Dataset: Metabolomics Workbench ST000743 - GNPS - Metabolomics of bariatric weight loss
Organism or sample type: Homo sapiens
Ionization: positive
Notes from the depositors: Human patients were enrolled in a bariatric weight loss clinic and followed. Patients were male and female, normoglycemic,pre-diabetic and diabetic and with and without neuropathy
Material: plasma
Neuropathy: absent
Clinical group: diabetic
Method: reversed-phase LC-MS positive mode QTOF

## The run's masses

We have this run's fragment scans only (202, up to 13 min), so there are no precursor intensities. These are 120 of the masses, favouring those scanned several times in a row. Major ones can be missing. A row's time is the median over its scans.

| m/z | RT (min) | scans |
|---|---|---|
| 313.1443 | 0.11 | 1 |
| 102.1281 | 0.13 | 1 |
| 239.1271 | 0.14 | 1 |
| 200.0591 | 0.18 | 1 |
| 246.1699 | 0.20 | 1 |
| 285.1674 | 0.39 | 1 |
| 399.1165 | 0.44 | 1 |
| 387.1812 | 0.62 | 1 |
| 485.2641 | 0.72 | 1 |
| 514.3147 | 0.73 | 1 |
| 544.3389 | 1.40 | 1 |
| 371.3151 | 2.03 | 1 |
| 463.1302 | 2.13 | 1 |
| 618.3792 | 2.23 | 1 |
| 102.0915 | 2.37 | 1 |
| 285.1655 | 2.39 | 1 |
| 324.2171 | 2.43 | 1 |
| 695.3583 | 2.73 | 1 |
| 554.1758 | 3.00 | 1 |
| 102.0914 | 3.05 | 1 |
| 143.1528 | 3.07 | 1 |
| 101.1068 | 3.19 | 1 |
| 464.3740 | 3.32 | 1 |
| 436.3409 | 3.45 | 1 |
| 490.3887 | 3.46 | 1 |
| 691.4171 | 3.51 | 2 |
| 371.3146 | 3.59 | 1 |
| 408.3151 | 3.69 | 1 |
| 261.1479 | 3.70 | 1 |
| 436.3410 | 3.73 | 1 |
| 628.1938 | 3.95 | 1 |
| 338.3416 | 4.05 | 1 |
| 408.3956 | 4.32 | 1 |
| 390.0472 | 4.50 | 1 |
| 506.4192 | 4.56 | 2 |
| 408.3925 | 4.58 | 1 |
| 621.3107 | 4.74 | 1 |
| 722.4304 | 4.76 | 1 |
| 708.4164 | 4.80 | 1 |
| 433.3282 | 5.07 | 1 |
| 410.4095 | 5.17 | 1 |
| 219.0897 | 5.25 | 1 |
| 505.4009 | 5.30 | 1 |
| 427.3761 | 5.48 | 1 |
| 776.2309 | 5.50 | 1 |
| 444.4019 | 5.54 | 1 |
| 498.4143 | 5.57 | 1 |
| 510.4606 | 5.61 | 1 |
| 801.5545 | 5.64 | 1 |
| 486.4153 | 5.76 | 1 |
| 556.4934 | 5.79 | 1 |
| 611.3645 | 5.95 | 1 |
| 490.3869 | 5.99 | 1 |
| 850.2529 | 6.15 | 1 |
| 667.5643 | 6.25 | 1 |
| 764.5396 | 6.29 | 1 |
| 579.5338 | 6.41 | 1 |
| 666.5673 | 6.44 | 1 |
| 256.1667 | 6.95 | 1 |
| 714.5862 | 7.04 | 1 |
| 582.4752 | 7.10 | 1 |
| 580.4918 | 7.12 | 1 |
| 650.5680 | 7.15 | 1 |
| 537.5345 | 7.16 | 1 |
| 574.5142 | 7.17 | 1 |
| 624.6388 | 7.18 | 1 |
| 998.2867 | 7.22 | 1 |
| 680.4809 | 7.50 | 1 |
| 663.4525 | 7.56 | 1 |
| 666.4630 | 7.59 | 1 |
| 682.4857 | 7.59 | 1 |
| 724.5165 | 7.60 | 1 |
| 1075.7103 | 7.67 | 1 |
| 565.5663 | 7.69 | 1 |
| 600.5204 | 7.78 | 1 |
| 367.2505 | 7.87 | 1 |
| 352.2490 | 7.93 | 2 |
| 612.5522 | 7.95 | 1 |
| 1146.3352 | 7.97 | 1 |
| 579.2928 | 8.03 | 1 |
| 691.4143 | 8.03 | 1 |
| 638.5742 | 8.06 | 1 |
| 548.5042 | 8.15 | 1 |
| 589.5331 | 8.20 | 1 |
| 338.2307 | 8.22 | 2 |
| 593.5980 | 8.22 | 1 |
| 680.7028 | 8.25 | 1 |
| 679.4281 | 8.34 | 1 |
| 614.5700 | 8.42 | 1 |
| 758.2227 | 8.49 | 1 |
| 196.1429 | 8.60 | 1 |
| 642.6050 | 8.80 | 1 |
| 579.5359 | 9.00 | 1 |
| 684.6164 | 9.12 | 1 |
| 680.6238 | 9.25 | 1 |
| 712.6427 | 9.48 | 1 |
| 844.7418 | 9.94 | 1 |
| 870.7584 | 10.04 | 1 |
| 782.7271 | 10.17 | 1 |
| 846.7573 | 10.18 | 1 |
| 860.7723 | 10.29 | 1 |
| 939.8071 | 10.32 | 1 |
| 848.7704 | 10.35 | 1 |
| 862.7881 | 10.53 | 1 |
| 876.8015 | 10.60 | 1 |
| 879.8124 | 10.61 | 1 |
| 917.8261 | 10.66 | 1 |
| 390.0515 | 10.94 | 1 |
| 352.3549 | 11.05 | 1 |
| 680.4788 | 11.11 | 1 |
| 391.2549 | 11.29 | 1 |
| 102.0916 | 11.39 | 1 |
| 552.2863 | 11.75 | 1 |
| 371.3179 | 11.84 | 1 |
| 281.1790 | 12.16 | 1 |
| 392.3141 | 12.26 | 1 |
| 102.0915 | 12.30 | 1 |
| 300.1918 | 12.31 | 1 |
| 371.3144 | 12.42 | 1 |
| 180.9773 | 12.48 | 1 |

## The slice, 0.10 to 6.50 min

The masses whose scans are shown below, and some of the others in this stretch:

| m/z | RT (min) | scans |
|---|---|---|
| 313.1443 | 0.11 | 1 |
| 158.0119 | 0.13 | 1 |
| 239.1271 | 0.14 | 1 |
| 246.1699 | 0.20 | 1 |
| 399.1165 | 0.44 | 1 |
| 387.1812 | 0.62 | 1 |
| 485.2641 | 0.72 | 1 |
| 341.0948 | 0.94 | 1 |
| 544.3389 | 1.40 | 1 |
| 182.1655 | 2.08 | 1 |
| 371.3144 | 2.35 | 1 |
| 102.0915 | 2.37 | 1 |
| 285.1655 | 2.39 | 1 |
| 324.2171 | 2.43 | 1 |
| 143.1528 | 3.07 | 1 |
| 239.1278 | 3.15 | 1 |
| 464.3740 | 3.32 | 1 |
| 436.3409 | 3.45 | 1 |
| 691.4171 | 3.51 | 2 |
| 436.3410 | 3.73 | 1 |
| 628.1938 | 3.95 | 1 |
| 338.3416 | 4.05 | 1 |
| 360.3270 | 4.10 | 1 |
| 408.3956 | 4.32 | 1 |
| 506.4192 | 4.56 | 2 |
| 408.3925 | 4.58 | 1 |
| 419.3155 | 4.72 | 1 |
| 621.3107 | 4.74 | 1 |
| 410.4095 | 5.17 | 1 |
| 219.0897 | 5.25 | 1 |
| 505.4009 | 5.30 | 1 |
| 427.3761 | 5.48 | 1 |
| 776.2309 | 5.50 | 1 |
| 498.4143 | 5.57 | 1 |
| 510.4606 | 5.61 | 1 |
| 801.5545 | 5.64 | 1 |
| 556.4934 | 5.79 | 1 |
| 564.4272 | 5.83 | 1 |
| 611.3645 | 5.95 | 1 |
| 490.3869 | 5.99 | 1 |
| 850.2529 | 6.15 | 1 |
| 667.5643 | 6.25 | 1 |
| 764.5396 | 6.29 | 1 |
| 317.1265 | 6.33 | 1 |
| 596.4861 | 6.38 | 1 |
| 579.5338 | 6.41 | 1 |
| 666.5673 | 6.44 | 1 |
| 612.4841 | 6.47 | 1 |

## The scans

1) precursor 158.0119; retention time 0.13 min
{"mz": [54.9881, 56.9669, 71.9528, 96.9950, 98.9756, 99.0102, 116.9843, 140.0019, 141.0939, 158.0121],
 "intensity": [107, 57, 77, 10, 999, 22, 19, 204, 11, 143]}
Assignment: Likely inorganic or metal-containing ion.

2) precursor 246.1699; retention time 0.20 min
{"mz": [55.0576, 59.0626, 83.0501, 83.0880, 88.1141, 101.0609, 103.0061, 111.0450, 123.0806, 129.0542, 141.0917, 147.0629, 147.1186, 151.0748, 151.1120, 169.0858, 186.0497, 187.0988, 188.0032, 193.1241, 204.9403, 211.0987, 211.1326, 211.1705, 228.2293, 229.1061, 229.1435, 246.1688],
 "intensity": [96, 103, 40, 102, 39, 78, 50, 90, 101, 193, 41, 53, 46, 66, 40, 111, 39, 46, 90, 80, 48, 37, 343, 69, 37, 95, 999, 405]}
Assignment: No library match. Tentative formulas, best first: C12H24NO4+, score 0.84. Assuming C12H24NO4+: assigned product ions: 229.1435 C12H21O4+, 211.1326 C12H19O3+, 193.1241 C12H17O2+, 169.0858 C9H13O3+, 151.1120 C10H15O+, 151.0748 C9H11O2+, 141.0917 C8H13O2+, 129.0542 C6H9O3+, 123.0806 C8H11O+, 111.0450 C6H7O2+, 101.0609 C5H9O2+. Losses from the precursor: NH3 to 229.1435, H2O + NH3 to 211.1326.

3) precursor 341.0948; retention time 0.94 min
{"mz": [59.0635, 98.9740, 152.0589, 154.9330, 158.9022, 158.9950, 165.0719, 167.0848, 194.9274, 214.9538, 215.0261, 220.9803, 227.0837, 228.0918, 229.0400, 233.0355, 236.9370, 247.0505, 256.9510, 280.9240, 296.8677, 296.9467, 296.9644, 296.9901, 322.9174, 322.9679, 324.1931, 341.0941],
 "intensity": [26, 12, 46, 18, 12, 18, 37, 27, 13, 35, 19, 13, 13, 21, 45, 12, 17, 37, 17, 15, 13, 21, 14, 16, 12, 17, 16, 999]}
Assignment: Tentative composition C19H18O4P+.

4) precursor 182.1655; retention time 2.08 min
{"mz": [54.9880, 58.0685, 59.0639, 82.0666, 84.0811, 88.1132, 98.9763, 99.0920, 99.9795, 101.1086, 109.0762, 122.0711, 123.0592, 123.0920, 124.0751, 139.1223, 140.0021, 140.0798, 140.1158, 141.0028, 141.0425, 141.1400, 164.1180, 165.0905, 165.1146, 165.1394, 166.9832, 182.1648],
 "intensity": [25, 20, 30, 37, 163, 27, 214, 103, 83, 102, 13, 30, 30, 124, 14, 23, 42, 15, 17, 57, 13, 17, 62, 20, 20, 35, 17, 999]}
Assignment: Tentative composition C10H20N3+. This spectrum alone may not be enough to confirm it.
Annotated peaks:
  182.1648 = precursor
  165.1394 = C10H17N2+ loss of NH3
  141.1400 = C8H17N2+ loss of C2H3N
  139.1223 = C8H15N2+ loss of C2H5N
  123.0920 = C7H11N2+ loss of C3H9N
  109.0762 = C6H9N2+ loss of C4H11N
  101.1086 = C5H13N2+ loss of C5H7N
  99.0920 = C5H11N2+ loss of C5H9N
  88.1132 = C5H14N+ loss of C5H6N2
  84.0811 = C5H10N+ loss of C5H10N2
  82.0666 = C5H8N+ loss of C5H12N2

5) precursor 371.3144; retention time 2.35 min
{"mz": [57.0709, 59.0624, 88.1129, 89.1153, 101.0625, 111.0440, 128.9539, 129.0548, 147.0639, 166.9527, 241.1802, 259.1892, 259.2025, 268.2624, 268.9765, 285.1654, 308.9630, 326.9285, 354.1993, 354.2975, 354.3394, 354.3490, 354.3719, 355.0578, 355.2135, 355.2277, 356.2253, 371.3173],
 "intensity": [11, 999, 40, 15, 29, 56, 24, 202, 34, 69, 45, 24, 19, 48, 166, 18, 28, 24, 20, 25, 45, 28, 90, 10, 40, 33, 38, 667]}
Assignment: Tentative composition C22H43O4+. This spectrum alone may not be enough to confirm it.

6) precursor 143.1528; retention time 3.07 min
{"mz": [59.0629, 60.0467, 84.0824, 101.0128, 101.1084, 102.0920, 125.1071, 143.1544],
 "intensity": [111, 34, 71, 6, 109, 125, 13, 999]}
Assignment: Ion C8H19N2+, likely [M+H]+ of C8H18N2; structure open.

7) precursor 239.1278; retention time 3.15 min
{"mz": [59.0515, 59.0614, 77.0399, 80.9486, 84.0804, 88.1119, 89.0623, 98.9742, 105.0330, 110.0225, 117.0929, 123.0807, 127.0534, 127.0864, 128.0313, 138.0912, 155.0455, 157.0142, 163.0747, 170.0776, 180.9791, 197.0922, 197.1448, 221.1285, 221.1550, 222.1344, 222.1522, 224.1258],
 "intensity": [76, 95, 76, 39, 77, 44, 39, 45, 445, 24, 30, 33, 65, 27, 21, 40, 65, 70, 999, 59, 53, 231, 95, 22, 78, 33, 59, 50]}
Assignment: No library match. No confident formula. Low-mass fragments fit 84.0804 C5H10N+, 59.0614 C2H7N2+.

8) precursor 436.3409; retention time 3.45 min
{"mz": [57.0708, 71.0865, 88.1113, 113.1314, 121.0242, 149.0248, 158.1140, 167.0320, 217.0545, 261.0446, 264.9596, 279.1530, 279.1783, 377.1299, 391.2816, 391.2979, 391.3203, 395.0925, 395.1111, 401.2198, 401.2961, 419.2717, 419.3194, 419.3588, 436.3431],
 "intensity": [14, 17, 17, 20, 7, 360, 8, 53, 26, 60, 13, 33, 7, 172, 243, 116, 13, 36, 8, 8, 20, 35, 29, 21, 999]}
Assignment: Ion C26H46NO4+, likely [M+NH4]+ of C26H42O4; structure open. Class: Benzene and substituted derivatives. A better scan would help confirm this.
Annotated peaks:
  436.3431 = precursor
  419.3194 = C26H43O4+ loss of NH3
  391.2816 = C24H39O4+ loss of C2H7N
  167.0320 = C8H7O4+
  149.0248 = C8H5O3+
  113.1314 = C8H17+
  71.0865 = C5H11+

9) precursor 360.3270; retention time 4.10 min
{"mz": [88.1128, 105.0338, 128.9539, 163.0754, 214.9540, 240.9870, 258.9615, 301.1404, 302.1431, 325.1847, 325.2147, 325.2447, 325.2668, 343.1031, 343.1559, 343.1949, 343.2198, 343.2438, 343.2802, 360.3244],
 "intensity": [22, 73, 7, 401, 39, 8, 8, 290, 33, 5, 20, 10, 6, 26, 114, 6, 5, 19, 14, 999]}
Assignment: The ion is C22H43NNaO+. Another ion of the same compound would help confirm this.

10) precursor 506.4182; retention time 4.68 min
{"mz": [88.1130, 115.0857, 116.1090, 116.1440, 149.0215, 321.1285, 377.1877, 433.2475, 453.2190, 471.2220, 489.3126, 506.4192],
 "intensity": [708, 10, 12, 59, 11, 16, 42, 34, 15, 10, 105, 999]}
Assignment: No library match. Tentative formulas, best first: C31H56NO4+, score 0.28. Low-mass fragments fit 116.1440 C7H18N+, 88.1130 C5H14N+.

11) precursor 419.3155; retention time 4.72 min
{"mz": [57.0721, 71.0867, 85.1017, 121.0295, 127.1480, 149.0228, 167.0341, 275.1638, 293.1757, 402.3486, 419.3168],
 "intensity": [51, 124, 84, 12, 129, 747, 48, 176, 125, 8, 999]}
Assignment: [M+H]+ of C26H42O4; probably Diisononyl phthalate, CC(C)CCCCCCOC(=O)c1ccccc1C(=O)OCCCCCCC(C)C or a near isomer. Class: Benzene and substituted derivatives.
Annotated peaks:
  419.3168 = precursor
  293.1757 = C17H25O4+ loss of C9H18
  275.1638 = C17H23O3+ loss of C9H20O
  167.0341 = C8H7O4+
  149.0228 = C8H5O3+
  127.1480 = C9H19+
  85.1017 = C6H13+
  71.0867 = C5H11+

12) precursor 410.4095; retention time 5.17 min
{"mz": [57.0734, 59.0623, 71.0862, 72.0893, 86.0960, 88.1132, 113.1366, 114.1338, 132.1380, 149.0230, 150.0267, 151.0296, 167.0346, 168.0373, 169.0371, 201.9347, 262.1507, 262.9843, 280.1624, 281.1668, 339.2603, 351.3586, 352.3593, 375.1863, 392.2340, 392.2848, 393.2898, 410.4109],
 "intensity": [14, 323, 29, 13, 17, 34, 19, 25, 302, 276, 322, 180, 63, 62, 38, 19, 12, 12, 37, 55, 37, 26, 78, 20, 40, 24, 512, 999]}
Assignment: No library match. No confident formula. Low-mass fragments fit 132.1380 C7H18NO+, 88.1132 C5H14N+, 71.0862 C5H11+.

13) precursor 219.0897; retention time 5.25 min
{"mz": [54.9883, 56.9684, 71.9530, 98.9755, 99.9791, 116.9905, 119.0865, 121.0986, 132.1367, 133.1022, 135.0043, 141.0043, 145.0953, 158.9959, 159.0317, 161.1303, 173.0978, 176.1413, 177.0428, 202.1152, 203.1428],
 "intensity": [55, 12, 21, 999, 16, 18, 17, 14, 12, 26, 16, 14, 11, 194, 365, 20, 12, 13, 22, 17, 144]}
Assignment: Likely metal adduct ion.

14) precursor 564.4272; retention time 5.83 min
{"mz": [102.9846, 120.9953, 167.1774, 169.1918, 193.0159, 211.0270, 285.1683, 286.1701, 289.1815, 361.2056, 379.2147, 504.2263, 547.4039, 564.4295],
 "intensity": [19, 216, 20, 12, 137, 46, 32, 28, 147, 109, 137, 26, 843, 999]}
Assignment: [M+NH4]+ of C30H58O6S; a weak lead is Propanoic acid, 3,3'-sulfonylbis-, didodecyl ester, CCCCCCCCCCCCOC(=O)CCS(=O)(=O)CCC(=O)OCCCCCCCCCCCC or something close to it.
Annotated peaks:
  564.4295 = precursor
  547.4039 = C30H59O6S+ loss of NH3
  379.2147 = C18H35O6S+ loss of C12H27N
  211.0270 = C6H11O6S+
  193.0159 = C6H9O5S+
  120.9953 = C3H5O3S+

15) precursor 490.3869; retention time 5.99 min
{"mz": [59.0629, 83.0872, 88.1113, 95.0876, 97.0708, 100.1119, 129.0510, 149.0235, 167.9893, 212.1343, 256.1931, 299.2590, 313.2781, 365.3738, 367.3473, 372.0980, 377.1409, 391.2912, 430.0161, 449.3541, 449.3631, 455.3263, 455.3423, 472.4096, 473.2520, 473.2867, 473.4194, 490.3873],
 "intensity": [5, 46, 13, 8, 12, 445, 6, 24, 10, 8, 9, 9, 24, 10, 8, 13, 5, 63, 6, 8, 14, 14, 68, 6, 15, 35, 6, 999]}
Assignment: Ion C30H52NO4+, likely [M+H]+ of C30H51NO4; structure open.
Annotated peaks:
  490.3873 = precursor
  149.0235 = C8H5O3+
  100.1119 = C6H14N+
  83.0872 = C6H11+

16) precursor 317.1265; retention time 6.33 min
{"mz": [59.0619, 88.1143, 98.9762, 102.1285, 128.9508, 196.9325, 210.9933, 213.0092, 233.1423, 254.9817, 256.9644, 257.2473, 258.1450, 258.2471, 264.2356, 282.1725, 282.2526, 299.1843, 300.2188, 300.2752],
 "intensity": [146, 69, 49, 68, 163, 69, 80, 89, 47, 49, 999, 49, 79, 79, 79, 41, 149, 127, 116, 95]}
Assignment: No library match. No confident formula. Low-mass fragments fit 102.1285 C6H16N+, 59.0619 C2H7N2+.

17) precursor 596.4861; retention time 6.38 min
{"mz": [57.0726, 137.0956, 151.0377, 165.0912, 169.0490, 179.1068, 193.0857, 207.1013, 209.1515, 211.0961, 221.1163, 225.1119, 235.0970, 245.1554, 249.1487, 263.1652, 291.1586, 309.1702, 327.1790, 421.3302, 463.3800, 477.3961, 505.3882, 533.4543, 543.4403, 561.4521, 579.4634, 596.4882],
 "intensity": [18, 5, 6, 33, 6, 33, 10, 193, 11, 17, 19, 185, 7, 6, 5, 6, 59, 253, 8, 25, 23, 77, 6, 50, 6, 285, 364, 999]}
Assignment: Tentative composition C35H66NO6+.
Annotated peaks:
  596.4882 = precursor
  579.4634 = C35H63O6+ loss of NH3
  561.4521 = C35H61O5+ loss of H2O + NH3
  533.4543 = C34H61O4+ loss of CH5NO2
  477.3961 = C30H53O4+ loss of C5H13NO2
  463.3800 = C29H51O4+ loss of C6H15NO2
  421.3302 = C26H45O4+ loss of C9H21NO2
  309.1702 = C17H25O5+
  291.1586 = C17H23O4+
  225.1119 = C12H17O4+
  221.1163 = C13H17O3+
  211.0961 = C11H15O4+
  207.1013 = C12H15O3+
  179.1068 = C11H15O2+
  165.0912 = C10H13O2+

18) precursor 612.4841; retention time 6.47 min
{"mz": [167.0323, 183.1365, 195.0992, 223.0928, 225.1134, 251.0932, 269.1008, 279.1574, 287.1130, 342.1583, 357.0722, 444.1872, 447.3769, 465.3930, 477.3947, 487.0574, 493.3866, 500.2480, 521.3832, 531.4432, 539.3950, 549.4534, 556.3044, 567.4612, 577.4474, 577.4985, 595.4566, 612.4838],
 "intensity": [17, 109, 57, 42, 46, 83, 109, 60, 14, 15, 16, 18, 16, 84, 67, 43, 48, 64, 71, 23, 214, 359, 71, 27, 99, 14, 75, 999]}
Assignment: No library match. No confident formula. Losses from the precursor: NH3 to 595.4566, H2O + NH3 to 577.4474.

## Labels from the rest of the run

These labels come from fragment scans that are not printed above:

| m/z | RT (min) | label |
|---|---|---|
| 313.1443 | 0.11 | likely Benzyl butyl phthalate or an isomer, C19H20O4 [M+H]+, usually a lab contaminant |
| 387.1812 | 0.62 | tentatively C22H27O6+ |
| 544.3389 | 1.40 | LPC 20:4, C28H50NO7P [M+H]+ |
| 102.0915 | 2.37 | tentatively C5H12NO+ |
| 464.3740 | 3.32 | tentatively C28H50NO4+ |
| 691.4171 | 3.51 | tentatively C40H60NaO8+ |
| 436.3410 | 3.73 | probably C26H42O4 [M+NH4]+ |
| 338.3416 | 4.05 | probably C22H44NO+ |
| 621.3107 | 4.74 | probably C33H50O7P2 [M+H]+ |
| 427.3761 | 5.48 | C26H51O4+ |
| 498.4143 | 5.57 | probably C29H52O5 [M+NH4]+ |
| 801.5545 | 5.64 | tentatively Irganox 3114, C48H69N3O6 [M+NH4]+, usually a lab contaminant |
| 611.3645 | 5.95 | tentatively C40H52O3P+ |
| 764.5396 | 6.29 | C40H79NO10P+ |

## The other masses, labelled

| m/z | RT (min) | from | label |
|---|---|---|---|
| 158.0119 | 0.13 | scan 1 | probably an inorganic or metal-containing ion |
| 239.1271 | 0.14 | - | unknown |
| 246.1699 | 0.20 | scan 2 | unknown |
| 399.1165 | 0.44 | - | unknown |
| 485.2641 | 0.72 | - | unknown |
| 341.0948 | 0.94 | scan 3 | tentatively C19H18O4P+ |
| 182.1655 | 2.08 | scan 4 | tentatively C10H20N3+ |
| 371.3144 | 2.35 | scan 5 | tentatively C22H43O4+ |
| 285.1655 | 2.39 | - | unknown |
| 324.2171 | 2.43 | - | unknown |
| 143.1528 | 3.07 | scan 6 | probably C8H18N2 [M+H]+ |
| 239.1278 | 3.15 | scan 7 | unknown |
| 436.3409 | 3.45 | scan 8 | probably C26H42O4 [M+NH4]+ |
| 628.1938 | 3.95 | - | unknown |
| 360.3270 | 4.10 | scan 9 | probably C22H43NNaO+ |
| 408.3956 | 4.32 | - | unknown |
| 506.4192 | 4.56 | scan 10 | unknown |
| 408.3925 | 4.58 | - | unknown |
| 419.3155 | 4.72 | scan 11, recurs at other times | likely Diisononyl phthalate or an isomer, C26H42O4 [M+H]+, usually a lab contaminant (perhaps background, or a peak's tail) |
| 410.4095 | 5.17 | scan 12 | unknown |
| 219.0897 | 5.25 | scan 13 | probably a metal adduct ion |
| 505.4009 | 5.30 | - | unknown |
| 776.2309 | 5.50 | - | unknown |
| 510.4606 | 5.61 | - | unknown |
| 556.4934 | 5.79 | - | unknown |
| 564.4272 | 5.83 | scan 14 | tentatively Propanoic acid, 3,3'-sulfonylbis-, didodecyl ester or an isomer, C30H58O6S [M+NH4]+, usually a lab contaminant |
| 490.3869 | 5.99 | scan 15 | probably C30H51NO4 [M+H]+ |
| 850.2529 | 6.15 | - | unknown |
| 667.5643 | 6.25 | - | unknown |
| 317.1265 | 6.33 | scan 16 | unknown |
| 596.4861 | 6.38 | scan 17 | tentatively C35H66NO6+ |
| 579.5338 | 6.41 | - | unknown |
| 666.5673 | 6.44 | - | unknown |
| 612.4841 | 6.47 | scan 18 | unknown |